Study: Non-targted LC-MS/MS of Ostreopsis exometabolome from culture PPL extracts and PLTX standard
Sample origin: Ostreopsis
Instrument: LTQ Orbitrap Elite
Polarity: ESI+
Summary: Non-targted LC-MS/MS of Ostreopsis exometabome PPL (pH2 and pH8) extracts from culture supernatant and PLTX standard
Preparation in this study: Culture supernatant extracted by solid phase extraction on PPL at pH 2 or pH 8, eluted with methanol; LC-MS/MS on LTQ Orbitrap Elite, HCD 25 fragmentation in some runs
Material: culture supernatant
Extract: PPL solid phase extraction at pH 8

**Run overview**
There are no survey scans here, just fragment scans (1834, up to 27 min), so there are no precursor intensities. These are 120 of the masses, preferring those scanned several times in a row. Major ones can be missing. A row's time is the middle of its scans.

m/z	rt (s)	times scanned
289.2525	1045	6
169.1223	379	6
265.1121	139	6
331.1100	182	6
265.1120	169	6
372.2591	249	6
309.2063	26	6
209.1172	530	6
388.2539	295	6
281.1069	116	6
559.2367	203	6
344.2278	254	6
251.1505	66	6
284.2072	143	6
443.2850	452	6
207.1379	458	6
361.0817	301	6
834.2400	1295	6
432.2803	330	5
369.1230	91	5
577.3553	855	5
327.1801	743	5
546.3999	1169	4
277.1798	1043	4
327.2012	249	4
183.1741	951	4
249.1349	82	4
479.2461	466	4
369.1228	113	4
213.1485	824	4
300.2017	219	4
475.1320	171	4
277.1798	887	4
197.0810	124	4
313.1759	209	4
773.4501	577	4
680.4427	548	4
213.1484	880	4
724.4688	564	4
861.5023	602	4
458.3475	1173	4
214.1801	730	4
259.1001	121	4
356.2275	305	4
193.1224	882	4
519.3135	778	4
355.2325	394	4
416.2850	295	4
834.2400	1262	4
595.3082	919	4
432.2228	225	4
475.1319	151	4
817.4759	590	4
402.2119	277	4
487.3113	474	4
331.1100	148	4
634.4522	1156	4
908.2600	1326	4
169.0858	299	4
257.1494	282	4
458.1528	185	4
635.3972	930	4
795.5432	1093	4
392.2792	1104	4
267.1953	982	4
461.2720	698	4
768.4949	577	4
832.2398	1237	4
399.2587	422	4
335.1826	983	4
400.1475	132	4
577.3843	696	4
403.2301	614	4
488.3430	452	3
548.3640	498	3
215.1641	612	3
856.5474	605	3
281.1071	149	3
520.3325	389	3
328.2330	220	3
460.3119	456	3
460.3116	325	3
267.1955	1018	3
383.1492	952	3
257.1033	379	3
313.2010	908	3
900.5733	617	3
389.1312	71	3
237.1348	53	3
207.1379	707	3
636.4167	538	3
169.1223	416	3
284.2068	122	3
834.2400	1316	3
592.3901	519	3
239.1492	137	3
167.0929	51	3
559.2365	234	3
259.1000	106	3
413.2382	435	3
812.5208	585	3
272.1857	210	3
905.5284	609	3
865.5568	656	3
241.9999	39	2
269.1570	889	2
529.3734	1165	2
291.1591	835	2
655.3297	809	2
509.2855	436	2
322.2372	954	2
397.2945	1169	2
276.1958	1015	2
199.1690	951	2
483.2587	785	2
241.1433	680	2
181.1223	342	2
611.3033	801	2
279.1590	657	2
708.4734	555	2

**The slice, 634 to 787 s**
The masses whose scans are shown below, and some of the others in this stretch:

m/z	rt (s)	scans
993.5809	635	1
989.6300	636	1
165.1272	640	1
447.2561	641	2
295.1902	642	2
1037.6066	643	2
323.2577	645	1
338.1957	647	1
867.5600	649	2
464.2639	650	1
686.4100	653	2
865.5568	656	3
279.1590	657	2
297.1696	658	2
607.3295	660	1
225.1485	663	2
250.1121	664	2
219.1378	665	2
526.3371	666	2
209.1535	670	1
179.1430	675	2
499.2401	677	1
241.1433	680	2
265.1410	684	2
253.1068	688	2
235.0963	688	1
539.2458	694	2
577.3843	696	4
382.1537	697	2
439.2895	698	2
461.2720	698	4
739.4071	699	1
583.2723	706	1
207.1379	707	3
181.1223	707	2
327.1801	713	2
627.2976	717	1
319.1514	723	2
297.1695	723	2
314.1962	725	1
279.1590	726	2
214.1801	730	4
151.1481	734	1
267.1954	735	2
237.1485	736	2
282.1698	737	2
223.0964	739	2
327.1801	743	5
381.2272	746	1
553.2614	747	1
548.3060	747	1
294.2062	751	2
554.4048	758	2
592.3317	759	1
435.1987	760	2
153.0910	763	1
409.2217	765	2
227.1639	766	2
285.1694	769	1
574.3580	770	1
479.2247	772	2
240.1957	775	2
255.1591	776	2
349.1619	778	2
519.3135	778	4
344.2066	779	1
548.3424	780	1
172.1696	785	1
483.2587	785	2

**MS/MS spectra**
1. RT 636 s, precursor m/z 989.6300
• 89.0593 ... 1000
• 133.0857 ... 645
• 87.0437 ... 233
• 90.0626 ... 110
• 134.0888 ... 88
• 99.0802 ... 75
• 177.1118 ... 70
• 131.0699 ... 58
Fragments with one fitting formula: 133.0857 C6H13O3+, 131.0699 C6H11O3+, 99.0802 C6H11O+, 89.0593 C4H9O2+, 87.0437 C4H7O2+.

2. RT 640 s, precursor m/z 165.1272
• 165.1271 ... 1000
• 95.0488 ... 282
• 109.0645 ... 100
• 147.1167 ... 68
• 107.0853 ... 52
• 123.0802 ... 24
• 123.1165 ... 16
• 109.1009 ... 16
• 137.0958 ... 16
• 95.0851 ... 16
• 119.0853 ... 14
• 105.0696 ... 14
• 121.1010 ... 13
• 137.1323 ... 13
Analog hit: Cashmeran | CC1C(C)(C)C2=C(C(=O)CCC2)C1(C)C | [M+H]+ | delta -42.0470 | -C3H6. Formula C11H16O, [M+H]+. The link is tentative.
Peaks: 165.1271 C11H17O+ (precursor); 147.1167 C11H15+ (loss of H2O); 137.0958 C9H13O+ (loss of C2H4); 123.0802 C8H11O+ (loss of C3H6); 121.1010 C9H13+ (loss of C2H4O); 119.0853 C9H11+ (loss of C2H6O); 109.1009 C8H13+ (loss of C3H4O); 109.0645 C7H9O+ (loss of C4H8); 107.0853 C8H11+ (loss of C3H6O); 105.0696 C8H9+ (loss of C3H8O); 95.0851 C7H11+ (loss of C4H6O); 95.0488 C6H7O+ (loss of C5H10)

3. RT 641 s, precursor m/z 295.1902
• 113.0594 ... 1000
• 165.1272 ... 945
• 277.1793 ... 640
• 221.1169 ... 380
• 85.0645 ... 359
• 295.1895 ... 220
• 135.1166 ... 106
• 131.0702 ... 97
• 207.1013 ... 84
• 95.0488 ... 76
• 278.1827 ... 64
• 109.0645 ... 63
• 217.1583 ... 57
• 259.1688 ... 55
The ion is C17H27O4+. (p = 0.99).
Peaks: 295.1895 C17H27O4+ (precursor); 277.1793 C17H25O3+ (loss of H2O); 259.1688 C17H23O2+ (loss of 2 H2O); 221.1169 C13H17O3+ (loss of C4H10O); 217.1583 C15H21O+ (loss of C2H6O3); 207.1013 C12H15O3+ (loss of C5H12O); 165.1272 C11H17O+ (loss of C6H10O3); 135.1166 C10H15+ (loss of C7H12O4); 131.0702 C6H11O3+ (loss of C11H16O); 113.0594 C6H9O2+ (loss of C11H18O2); 109.0645 C7H9O+ (loss of C10H18O3); 95.0488 C6H7O+; 85.0645 C5H9O+

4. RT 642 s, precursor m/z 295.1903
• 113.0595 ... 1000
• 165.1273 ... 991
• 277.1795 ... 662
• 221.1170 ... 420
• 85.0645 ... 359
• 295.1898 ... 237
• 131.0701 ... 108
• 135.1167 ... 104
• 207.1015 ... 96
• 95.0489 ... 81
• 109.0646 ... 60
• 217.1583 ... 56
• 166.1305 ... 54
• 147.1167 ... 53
The ion is C17H27O4+. (p = 0.99).
Peaks: 295.1898 C17H27O4+ (precursor); 277.1795 C17H25O3+ (loss of H2O); 221.1170 C13H17O3+ (loss of C4H10O); 217.1583 C15H21O+ (loss of C2H6O3); 207.1015 C12H15O3+ (loss of C5H12O); 165.1273 C11H17O+ (loss of C6H10O3); 147.1167 C11H15+ (loss of C6H12O4); 135.1167 C10H15+ (loss of C7H12O4); 131.0701 C6H11O3+ (loss of C11H16O); 113.0595 C6H9O2+ (loss of C11H18O2); 109.0646 C7H9O+ (loss of C10H18O3); 95.0489 C6H7O+; 85.0645 C5H9O+

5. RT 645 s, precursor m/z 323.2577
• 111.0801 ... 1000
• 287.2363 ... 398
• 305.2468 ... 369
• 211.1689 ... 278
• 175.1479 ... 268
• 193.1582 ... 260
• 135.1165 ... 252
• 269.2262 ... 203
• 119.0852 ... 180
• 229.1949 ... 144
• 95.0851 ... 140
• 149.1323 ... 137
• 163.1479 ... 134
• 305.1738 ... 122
The ion is C20H35O3+. (p = 1.00).
Peaks: 305.2468 C20H33O2+ (loss of H2O); 287.2363 C20H31O+ (loss of 2 H2O); 269.2262 C20H29+ (loss of 3 H2O); 229.1949 C17H25+; 211.1689 C13H23O2+ (loss of C7H12O); 193.1582 C13H21O+ (loss of C7H14O2); 175.1479 C13H19+ (loss of C7H16O3); 163.1479 C12H19+ (loss of C8H16O3); 149.1323 C11H17+ (loss of C9H18O3); 135.1165 C10H15+ (loss of C10H20O3); 119.0852 C9H11+; 111.0801 C7H11O+; 95.0851 C7H11+

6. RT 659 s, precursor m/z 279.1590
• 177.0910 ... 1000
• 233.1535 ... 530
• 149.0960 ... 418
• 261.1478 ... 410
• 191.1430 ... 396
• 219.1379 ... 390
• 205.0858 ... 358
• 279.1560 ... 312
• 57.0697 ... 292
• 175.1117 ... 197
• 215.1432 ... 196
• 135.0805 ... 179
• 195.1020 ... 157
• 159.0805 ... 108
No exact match. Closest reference: Terrecyclic Acid, C=C1C(=O)CC2C3CCC(C(=O)O)C12CC3(C)C ([M+H]+ 249.1485), shifted by +30.0106 (+CH2O). Formula C16H22O4, [M+H]+. The formula is firmer than the structure.
Peaks: 279.1560 C16H23O4+ (precursor); 261.1478 C16H21O3+ (loss of H2O); 233.1535 C15H21O2+ (loss of CH2O2); 219.1379 C14H19O2+ (loss of C2H4O2); 215.1432 C15H19O+ (loss of CH2O2 + H2O); 205.0858 C12H13O3+ (loss of C4H10O); 195.1020 C11H15O3+ (loss of C5H8O); 191.1430 C13H19O+ (loss of C3H4O3); 177.0910 C11H13O2+ (loss of C5H10O2); 175.1117 C12H15O+ (loss of C4H8O3); 149.0960 C10H13O+ (loss of C6H10O3); 135.0805 C9H11O+ (loss of C7H12O3)

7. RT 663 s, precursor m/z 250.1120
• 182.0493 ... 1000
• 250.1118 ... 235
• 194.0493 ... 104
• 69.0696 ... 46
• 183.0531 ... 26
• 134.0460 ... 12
Likely N-(3-methylbut-2-enyl)-2-methylsulfanyl-7H-purin-6-amine, CSc1nc(NCC=C(C)C)c2[nH]cnc2n1 (C11H15N5S, [M+H]+). (p = 0.74). Likely class: Imidazopyrimidines.
Structure candidates for C11H15N5S [M+H]+, most likely first: N-(3-methylbut-2-enyl)-2-methylsulfanyl-7H-purin-6-amine, CSc1nc(NCC=C(C)C)c2[nH]cnc2n1: 0.74; something else: 0.26
Peaks: 250.1118 C11H16N5S+ (precursor); 194.0493 C7H8N5S+ (loss of C4H8); 182.0493 C6H8N5S+ (loss of C5H8); 69.0696 C5H9+ (loss of C6H7N5S)

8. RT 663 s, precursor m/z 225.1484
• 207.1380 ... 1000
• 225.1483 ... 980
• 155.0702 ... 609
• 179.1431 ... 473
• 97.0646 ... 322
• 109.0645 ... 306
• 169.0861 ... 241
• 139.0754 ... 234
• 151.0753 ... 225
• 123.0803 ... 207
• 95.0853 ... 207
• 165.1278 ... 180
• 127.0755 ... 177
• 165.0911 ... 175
Ion C13H21O3+, likely [M+H]+ of C13H20O3; structure open. (p = 0.95).
Peaks: 225.1483 C13H21O3+ (precursor); 207.1380 C13H19O2+ (loss of H2O); 179.1431 C12H19O+ (loss of CH2O2); 169.0861 C9H13O3+ (loss of C4H8); 165.1278 C11H17O+ (loss of C2H4O2); 165.0911 C10H13O2+ (loss of C3H8O); 155.0702 C8H11O3+ (loss of C5H10); 151.0753 C9H11O2+ (loss of C4H10O); 139.0754 C8H11O2+ (loss of C5H10O); 127.0755 C7H11O2+ (loss of C6H10O); 123.0803 C8H11O+ (loss of C5H10O2); 109.0645 C7H9O+ (loss of C6H12O2); 97.0646 C6H9O+ (loss of C7H12O2); 95.0853 C7H11+ (loss of C6H10O3)

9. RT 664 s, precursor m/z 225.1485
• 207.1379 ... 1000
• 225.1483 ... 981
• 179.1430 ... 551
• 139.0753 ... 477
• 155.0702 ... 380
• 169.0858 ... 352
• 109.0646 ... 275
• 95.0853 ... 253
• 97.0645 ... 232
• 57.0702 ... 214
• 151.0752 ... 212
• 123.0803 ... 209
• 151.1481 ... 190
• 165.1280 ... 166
Ion C13H21O3+, likely [M+H]+ of C13H20O3; structure open. (p = 0.84).
Structure candidates for C13H20O3 [M+H]+, most likely first: Cadopherone D, CCC(C)C1=C2C(=O)OCC2C(C)C(C)O1: 0.07; Cadopherone A, CCC(C)C1=C2C(=O)OC(C)C(C)C2CO1: 0.04; something else: 0.89
Peaks: 225.1483 C13H21O3+ (precursor); 207.1379 C13H19O2+ (loss of H2O); 179.1430 C12H19O+ (loss of CH2O2); 169.0858 C9H13O3+ (loss of C4H8); 165.1280 C11H17O+ (loss of C2H4O2); 155.0702 C8H11O3+ (loss of C5H10); 151.1481 C11H19+ (loss of C2H2O3); 151.0752 C9H11O2+ (loss of C4H10O); 139.0753 C8H11O2+ (loss of C5H10O); 123.0803 C8H11O+ (loss of C5H10O2); 109.0646 C7H9O+ (loss of C6H12O2); 97.0645 C6H9O+ (loss of C7H12O2); 95.0853 C7H11+ (loss of C6H10O3); 57.0702 C4H9+ (loss of C9H12O3)

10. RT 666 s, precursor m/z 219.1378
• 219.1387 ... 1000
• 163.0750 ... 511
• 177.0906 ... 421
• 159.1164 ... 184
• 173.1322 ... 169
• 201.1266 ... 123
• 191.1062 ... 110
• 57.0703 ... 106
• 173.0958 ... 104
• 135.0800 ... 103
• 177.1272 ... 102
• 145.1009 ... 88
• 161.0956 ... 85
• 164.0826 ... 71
The ion is C14H19O2+. (p = 1.00).
Peaks: 219.1387 C14H19O2+ (precursor); 201.1266 C14H17O+ (loss of H2O); 191.1062 C12H15O2+ (loss of C2H4); 177.1272 C12H17O+ (loss of C2H2O); 177.0906 C11H13O2+ (loss of C3H6); 173.1322 C13H17+ (loss of CH2O2); 173.0958 C12H13O+ (loss of C2H6O); 164.0826 C10H12O2+•; 163.0750 C10H11O2+ (loss of C4H8); 161.0956 C11H13O+ (loss of C3H6O); 159.1164 C12H15+ (loss of C2H4O2); 145.1009 C11H13+ (loss of C3H6O2); 135.0800 C9H11O+ (loss of C5H8O); 57.0703 C4H9+ (loss of C10H10O2)

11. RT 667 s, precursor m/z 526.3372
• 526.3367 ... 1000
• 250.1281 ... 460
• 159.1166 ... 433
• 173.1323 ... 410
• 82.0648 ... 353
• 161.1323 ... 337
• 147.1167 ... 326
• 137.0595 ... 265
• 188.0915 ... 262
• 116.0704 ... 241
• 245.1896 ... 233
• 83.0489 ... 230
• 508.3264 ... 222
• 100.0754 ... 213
The ion is C28H48NO8+. (p = 0.99).
Peaks: 526.3367 C28H48NO8+ (precursor); 508.3264 C28H46NO7+ (loss of H2O); 250.1281 C10H20NO6+; 245.1896 C17H25O+; 188.0915 C8H14NO4+; 173.1323 C13H17+; 161.1323 C12H17+; 159.1166 C12H15+; 147.1167 C11H15+; 137.0595 C8H9O2+; 116.0704 C5H10NO2+; 100.0754 C5H10NO+; 83.0489 C5H7O+; 82.0648 C5H8N+

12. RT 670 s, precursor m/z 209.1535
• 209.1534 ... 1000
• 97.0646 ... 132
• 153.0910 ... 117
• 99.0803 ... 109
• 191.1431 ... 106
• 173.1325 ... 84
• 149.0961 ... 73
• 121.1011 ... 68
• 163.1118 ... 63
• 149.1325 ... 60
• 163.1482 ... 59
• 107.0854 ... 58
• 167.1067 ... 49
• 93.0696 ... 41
The ion is C13H21O2+. (p = 1.00).
Peaks: 209.1534 C13H21O2+ (precursor); 191.1431 C13H19O+ (loss of H2O); 173.1325 C13H17+ (loss of 2 H2O); 167.1067 C10H15O2+ (loss of C3H6); 163.1482 C12H19+ (loss of CH2O2); 163.1118 C11H15O+ (loss of C2H6O); 153.0910 C9H13O2+ (loss of C4H8); 149.1325 C11H17+ (loss of C2H4O2); 149.0961 C10H13O+ (loss of C3H8O); 121.1011 C9H13+ (loss of C4H8O2); 107.0854 C8H11+ (loss of C5H10O2); 99.0803 C6H11O+ (loss of C7H10O); 97.0646 C6H9O+ (loss of C7H12O); 93.0696 C7H9+ (loss of C6H12O2)

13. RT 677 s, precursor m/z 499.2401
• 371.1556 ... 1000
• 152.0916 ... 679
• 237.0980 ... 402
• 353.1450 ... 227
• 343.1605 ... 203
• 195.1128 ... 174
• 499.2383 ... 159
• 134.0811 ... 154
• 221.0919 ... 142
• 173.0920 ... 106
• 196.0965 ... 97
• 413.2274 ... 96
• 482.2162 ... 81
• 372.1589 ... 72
Ranked ion formulas (unconfirmed): C22H35N4O9+, score 0.83; C23H39N4O4S2+, score 0.16. If right, neutral C22H34N4O9, [M+H]+. If C22H35N4O9+: fragments: 413.2274 C20H33N2O7+, 371.1556 C15H23N4O7+, 353.1450 C15H21N4O6+, 343.1605 C14H23N4O6+, 237.0980 C10H13N4O3+, 221.0919 C11H13N2O3+, 196.0965 C10H14NO3+, 195.1128 C10H15N2O2+, 173.0920 C7H13N2O3+, 152.0916 C5H14NO4+, 134.0811 C5H12NO3+.

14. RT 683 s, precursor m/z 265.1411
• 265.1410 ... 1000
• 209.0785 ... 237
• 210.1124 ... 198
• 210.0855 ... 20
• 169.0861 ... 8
Ion C13H22NaO4+, likely [M+Na]+ of C13H22O4; structure open. (p = 0.80).
Peaks: 265.1410 C13H22NaO4+ (precursor); 209.0785 C9H14NaO4+ (loss of C4H8)

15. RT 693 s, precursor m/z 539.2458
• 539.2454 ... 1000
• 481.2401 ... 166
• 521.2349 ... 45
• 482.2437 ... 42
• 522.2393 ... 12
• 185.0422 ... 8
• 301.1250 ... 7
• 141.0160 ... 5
Ion C25H40NaO11+, likely [M+Na]+ of C25H40O11; structure open. (p = 0.84).
Peaks: 539.2454 C25H40NaO11+ (precursor); 521.2349 C25H38NaO10+ (loss of H2O); 481.2401 C23H38NaO9+ (loss of C2H2O2); 301.1250 C12H22NaO7+; 185.0422 C6H10NaO5+

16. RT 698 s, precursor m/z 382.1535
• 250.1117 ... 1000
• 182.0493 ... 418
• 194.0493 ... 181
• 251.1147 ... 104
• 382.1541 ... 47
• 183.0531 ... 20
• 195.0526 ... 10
Likely CSc1nc(NCC=C(C)C)c2ncn(C3OC(CO)C(O)C3O)c2n1 (C16H23N5O4S, [M+H]+). (p = 0.75). Likely class: Purine nucleosides.
Structure candidates for C16H23N5O4S [M+H]+, most likely first: CSc1nc(NCC=C(C)C)c2ncn(C3OC(CO)C(O)C3O)c2n1: 0.75; something else: 0.25
Peaks: 382.1541 C16H24N5O4S+ (precursor); 250.1117 C11H16N5S+ (loss of C5H8O4); 194.0493 C7H8N5S+ (loss of C9H16O4); 182.0493 C6H8N5S+

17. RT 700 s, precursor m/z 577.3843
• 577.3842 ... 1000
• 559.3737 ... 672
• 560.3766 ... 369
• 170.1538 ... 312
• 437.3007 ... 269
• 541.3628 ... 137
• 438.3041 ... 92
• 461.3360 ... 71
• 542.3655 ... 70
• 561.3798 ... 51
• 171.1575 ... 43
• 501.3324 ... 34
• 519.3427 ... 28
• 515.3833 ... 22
Best ion formula, uncertain: C32H53N2O7+. (p = 0.66).
Peaks: 577.3842 C32H53N2O7+ (precursor); 559.3737 C32H51N2O6+ (loss of H2O); 541.3628 C32H49N2O5+ (loss of 2 H2O); 519.3427 C29H47N2O6+ (loss of C3H6O); 501.3324 C29H45N2O5+ (loss of C3H8O2); 461.3360 C27H45N2O4+ (loss of C5H8O3); 437.3007 C24H41N2O5+ (loss of C8H12O2); 170.1538 C10H20NO+

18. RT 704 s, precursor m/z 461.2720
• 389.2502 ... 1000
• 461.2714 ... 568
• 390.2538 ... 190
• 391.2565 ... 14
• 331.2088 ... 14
Ion C21H42NaO9+, likely [M+Na]+ of C21H42O9; structure open. (p = 0.78).
Structure candidates for C21H42O9 [M+Na]+, most likely first: CC(O)COC(C)COC(C)COC(C)COC(C)COC(C)COCCC(=O)O: 0.24; CC(O)COC(C)COC(C)COC(C)COC(C)COC(C)COC(C)C(=O)O (in silico): 0.11; something else: 0.65
Peaks: 461.2714 C21H42NaO9+ (precursor); 389.2502 C18H38NaO7+ (loss of C3H4O2)

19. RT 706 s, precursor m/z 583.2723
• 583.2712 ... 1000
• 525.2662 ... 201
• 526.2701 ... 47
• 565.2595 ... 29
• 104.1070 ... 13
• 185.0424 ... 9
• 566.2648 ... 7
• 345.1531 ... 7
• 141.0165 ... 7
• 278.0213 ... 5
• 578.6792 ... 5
Ion C27H44NaO12+, likely [M+Na]+ of C27H44O12; structure open. This ion alone may not settle the call. (p = 0.85).
Peaks: 583.2712 C27H44NaO12+ (precursor); 565.2595 C27H42NaO11+ (loss of H2O); 525.2662 C25H42NaO10+ (loss of C2H2O2); 185.0424 C6H10NaO5+

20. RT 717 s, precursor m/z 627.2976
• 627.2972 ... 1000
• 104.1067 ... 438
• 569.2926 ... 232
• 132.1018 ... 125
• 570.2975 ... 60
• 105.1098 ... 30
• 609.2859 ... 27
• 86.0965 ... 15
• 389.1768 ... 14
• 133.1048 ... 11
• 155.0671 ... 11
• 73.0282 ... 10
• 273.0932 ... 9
Best ion formula, uncertain: C29H48NaO13+. This ion alone may not settle the call.

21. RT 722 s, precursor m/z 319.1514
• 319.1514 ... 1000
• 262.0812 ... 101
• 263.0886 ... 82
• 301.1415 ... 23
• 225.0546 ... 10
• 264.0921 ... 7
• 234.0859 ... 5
Ion C16H24NaO5+, likely [M+Na]+ of C16H24O5; structure open. (p = 0.80).
Peaks: 319.1514 C16H24NaO5+ (precursor); 301.1415 C16H22NaO4+ (loss of H2O); 263.0886 C12H16NaO5+ (loss of C4H8); 262.0812 C12H15NaO5+•

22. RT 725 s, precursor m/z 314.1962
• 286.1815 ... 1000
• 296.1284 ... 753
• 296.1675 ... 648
Comes out with scan 21, and the two masses fit one molecule, C16H24O5, as [M+Na]+ there and [M+NH4]+ here. So this ion is probably C16H28NO5+.

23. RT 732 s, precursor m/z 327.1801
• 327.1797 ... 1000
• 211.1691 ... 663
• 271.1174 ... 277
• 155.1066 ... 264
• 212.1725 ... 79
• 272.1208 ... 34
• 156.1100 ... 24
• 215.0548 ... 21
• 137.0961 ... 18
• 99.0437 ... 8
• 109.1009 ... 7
Ion C17H27O6+, likely [M+H]+ of C17H26O6; structure open. This scan alone may not settle the call. (p = 0.86).
Peaks: 327.1797 C17H27O6+ (precursor); 271.1174 C13H19O6+ (loss of C4H8); 211.1691 C13H23O2+ (loss of C4H4O4); 155.1066 C9H15O2+ (loss of C8H12O4)

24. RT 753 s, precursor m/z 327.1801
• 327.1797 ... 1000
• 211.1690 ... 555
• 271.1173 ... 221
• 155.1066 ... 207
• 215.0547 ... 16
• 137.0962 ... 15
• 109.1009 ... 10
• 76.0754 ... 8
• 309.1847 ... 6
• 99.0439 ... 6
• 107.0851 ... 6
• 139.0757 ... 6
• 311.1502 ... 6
The ion is C17H27O6+. This scan alone may not settle the call. (p = 0.93).
Peaks: 327.1797 C17H27O6+ (precursor); 271.1173 C13H19O6+ (loss of C4H8); 211.1690 C13H23O2+ (loss of C4H4O4); 155.1066 C9H15O2+ (loss of C8H12O4)

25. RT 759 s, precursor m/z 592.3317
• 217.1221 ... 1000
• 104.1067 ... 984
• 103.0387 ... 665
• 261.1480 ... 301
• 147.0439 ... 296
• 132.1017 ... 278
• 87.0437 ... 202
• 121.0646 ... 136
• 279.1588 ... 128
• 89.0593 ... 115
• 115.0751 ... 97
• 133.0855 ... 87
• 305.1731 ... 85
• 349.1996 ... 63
Ranked ion formulas (unconfirmed): C28H50NO12+, score 0.77. If C28H50NO12+: fragments: 279.1588 C16H23O4+, 261.1480 C16H21O3+, 217.1221 C14H17O2+, 147.0439 C9H7O2+, 133.0855 C6H13O3+, 121.0646 C8H9O+, 115.0751 C6H11O2+, 103.0387 C4H7O3+, 89.0593 C4H9O2+, 87.0437 C4H7O2+.

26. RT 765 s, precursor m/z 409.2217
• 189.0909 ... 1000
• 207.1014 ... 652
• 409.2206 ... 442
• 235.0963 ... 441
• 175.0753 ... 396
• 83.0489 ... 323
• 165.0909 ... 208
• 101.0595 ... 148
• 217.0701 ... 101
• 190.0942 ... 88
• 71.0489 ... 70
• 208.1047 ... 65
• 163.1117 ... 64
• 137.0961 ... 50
Ranked ion formulas (unconfirmed): C22H33O7+, score 0.84. If right, neutral C22H32O7, [M+H]+. If C22H33O7+: assigned ions: 235.0963 C13H15O4+, 217.0701 C9H13O6+, 207.1014 C12H15O3+, 189.0909 C12H13O2+, 175.0753 C11H11O2+, 165.0909 C10H13O2+, 163.1117 C11H15O+, 137.0961 C9H13O+, 101.0595 C5H9O2+, 83.0489 C5H7O+, 71.0489 C4H7O+.

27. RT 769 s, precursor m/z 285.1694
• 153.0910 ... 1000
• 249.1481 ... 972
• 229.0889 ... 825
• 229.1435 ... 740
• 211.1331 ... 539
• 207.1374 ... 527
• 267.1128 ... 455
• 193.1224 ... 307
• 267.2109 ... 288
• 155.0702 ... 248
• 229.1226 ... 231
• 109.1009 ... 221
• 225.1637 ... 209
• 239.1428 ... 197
Tentatively Dihydroartemisinin, CC1CCC2C(C)C(O)OC3OC4(C)CCC1C32OO4 or a related isomer (C15H24O5, [M+H]+). (p = 0.62).
Structure candidates for C15H24O5 [M+H]+, most likely first: Dihydroartemisinin, CC1CCC2C(C)C(O)OC3OC4(C)CCC1C32OO4: 0.24; CC1CCC2C(C)CCC3C(C)C(=O)OC(O1)C23OO: 0.07; something else: 0.69
Peaks: 249.1481 C15H21O3+ (loss of 2 H2O); 229.1435 C12H21O4+ (loss of C3H4O); 211.1331 C12H19O3+ (loss of C3H6O2); 207.1374 C13H19O2+ (loss of C2H6O3); 193.1224 C12H17O2+ (loss of C3H8O3); 155.0702 C8H11O3+ (loss of C7H14O2); 153.0910 C9H13O2+ (loss of C6H12O3); 109.1009 C8H13+ (loss of C7H12O5)

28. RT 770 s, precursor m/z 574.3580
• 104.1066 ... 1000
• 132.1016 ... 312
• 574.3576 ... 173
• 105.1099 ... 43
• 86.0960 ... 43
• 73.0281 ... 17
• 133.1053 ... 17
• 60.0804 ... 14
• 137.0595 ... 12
Ranked ion formulas (unconfirmed): C29H52NO10+, score 0.80. If C29H52NO10+: assigned product ions: 132.1016 C6H14NO2+, 104.1066 C5H14NO+, 86.0960 C5H12N+.

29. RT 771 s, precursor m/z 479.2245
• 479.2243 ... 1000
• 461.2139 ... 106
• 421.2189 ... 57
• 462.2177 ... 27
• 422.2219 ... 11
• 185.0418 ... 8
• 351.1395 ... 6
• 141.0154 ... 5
Ion C23H36NaO9+, likely [M+Na]+ of C23H36O9; structure open. (p = 0.87).
Peaks: 479.2243 C23H36NaO9+ (precursor); 461.2139 C23H34NaO8+ (loss of H2O); 421.2189 C21H34NaO7+ (loss of C2H2O2); 185.0418 C6H10NaO5+; 141.0154 C4H6NaO4+

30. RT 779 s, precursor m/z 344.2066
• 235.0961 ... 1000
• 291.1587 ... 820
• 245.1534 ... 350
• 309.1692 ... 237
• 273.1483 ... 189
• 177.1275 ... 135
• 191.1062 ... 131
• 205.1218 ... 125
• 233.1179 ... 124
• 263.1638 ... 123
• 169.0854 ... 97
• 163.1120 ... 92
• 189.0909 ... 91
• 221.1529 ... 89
Ion C17H30NO6+, likely [M+NH4]+ of C17H26O6; structure open. (p = 0.95).
Peaks: 309.1692 C17H25O5+ (loss of H2O + NH3); 291.1587 C17H23O4+ (loss of 2 H2O + NH3); 273.1483 C17H21O3+; 263.1638 C16H23O3+; 245.1534 C16H21O2+; 221.1529 C14H21O2+ (loss of C3H9NO4); 189.0909 C12H13O2+; 177.1275 C12H17O+ (loss of C5H13NO5); 169.0854 C9H13O3+ (loss of C8H17NO3); 163.1120 C11H15O+ (loss of C6H15NO5)

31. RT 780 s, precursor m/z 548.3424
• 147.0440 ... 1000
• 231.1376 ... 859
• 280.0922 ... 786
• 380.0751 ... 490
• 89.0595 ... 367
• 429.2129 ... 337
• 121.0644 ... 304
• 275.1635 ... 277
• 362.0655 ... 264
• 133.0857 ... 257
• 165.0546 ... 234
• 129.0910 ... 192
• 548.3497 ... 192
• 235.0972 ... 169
Ion C27H50NO10+, likely [M+NH4]+ of C27H46O10; structure open. (p = 0.76).
Peaks: 275.1635 C17H23O3+; 231.1376 C15H19O2+; 165.0546 C9H9O3+; 147.0440 C9H7O2+; 133.0857 C6H13O3+; 129.0910 C7H13O2+; 121.0644 C8H9O+; 89.0595 C4H9O2+

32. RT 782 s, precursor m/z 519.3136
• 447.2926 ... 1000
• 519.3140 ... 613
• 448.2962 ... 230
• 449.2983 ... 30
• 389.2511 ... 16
Ion C24H48NaO10+, likely [M+Na]+ of C24H48O10; structure open. (p = 0.85). Likely class: Carboxylic acids and derivatives.
Structure candidates for C24H48O10 [M+Na]+, most likely first: CC(O)COC(C)COC(C)COC(C)COC(C)COC(C)COC(C)COCCC(=O)O: 0.22; CC(O)COC(C)COC(C)COC(C)COC(C)COC(C)COC(C)COC(C)C(=O)O (in silico): 0.04; CCCCCCCOCCOCCOCCOCCOCCOCCOCCOCCC(=O)O: 0.03; CC(CO)OCC(C)OCC(C)OCC(C)OCC(C)OCC(C)OCC(C)OCCC(=O)O (in silico): 0.03; something else: 0.68
Peaks: 519.3140 C24H48NaO10+ (precursor); 447.2926 C21H44NaO8+ (loss of C3H4O2)

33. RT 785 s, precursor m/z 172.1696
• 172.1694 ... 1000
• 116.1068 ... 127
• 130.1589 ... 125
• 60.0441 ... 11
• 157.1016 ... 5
Likely N,N-Dibutylacetamide, CCCCN(CCCC)C(C)=O (C10H21NO, [M+H]+). (p = 0.71).
Structure candidates for C10H21NO [M+H]+, most likely first: N,N-Dibutylacetamide, CCCCN(CCCC)C(C)=O: 0.71; something else: 0.29
Peaks: 172.1694 C10H22NO+ (precursor); 130.1589 C8H20N+ (loss of C2H2O); 116.1068 C6H14NO+ (loss of C4H8); 60.0441 C2H6NO+ (loss of C8H16)

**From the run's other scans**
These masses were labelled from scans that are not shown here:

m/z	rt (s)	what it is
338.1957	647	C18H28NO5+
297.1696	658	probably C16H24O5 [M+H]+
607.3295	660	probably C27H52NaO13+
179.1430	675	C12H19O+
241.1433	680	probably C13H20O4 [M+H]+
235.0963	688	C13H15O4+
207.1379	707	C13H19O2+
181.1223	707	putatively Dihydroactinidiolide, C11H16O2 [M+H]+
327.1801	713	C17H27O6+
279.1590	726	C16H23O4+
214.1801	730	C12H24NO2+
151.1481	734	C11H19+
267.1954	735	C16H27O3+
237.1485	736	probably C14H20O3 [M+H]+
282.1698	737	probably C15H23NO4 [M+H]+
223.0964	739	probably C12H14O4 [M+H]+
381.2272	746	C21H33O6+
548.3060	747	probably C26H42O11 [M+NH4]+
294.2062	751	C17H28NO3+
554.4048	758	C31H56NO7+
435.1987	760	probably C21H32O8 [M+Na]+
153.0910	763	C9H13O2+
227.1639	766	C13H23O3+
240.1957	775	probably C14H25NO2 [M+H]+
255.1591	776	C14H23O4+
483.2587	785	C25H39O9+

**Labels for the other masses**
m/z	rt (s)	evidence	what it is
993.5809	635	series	probably a PEG-type polymer or detergent, one of a series with steps of C2H4O
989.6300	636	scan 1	not assigned
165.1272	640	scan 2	probably C11H16O [M+H]+
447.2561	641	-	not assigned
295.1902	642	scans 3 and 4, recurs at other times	C17H27O4+ (perhaps background, or a peak's tail)
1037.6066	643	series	probably a PEG-type polymer or detergent, one of a series with steps of C2H4O
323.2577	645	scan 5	C20H35O3+
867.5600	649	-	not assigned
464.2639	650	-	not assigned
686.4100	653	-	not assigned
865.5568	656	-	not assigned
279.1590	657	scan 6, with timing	probably [M+H-H2O]+ of the molecule that gives 297.1696 (C16H24O5)
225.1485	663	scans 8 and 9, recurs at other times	probably C13H20O3 [M+H]+ (perhaps background, or a peak's tail)
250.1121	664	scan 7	likely N-(3-methylbut-2-enyl)-2-methylsulfanyl-7H-purin-6-amine, C11H15N5S [M+H]+
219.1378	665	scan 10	C14H19O2+
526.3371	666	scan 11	C28H48NO8+
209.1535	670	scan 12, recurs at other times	C13H21O2+ (perhaps background, or a peak's tail)
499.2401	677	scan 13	not assigned
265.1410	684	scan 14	probably C13H22O4 [M+Na]+
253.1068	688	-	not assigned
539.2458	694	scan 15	probably C25H40O11 [M+Na]+
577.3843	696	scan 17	tentatively C32H53N2O7+
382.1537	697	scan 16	likely CSc1nc(NCC=C(C)C)c2ncn(C3OC(CO)C(O)C3O)c2n1, C16H23N5O4S [M+H]+
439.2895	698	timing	probably [M+H]+ of the molecule that gives 461.2720 (C21H42O9)
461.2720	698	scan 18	probably C21H42O9 [M+Na]+
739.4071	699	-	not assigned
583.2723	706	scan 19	probably C27H44O12 [M+Na]+
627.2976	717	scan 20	tentatively C29H48NaO13+
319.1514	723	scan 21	probably C16H24O5 [M+Na]+
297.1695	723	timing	probably [M+H]+ of the molecule that gives 319.1514 (C16H24O5)
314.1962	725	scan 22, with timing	probably [M+NH4]+ of the molecule that gives 319.1514 (C16H24O5)
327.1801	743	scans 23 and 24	probably C17H26O6 [M+H]+
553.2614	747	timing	probably [M+Na]+ of the molecule that gives 548.3060 (C26H42O11)
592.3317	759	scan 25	not assigned
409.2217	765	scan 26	not assigned
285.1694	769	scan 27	tentatively Dihydroartemisinin or an isomer, C15H24O5 [M+H]+
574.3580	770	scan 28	not assigned
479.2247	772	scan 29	probably C23H36O9 [M+Na]+
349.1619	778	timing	probably [M+Na]+ of the molecule that gives 344.2066 (C17H26O6)
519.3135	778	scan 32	probably C24H48O10 [M+Na]+
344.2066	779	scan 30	probably C17H26O6 [M+NH4]+
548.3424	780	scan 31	probably C27H46O10 [M+NH4]+
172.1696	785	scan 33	likely N,N-Dibutylacetamide, C10H21NO [M+H]+, usually a lab contaminant

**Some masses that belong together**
- At 658 s, 2 masses probably come from one molecule, C16H24O5: 297.1696 [M+H]+ and 279.1590 [M+H-H2O]+.
- At 698 s, 2 masses probably come from one molecule, C21H42O9: 461.2720 [M+Na]+ and 439.2895 [M+H]+.
- At 723 s, 3 masses probably come from one molecule, C16H24O5: 319.1514 [M+Na]+, 297.1695 [M+H]+ and 314.1962 [M+NH4]+.
- At 747 s, 2 masses probably come from one molecule, C26H42O11: 548.3060 [M+NH4]+ and 553.2614 [M+Na]+.
- At 779 s, 2 masses probably come from one molecule, C17H26O6: 344.2066 [M+NH4]+ and 349.1619 [M+Na]+.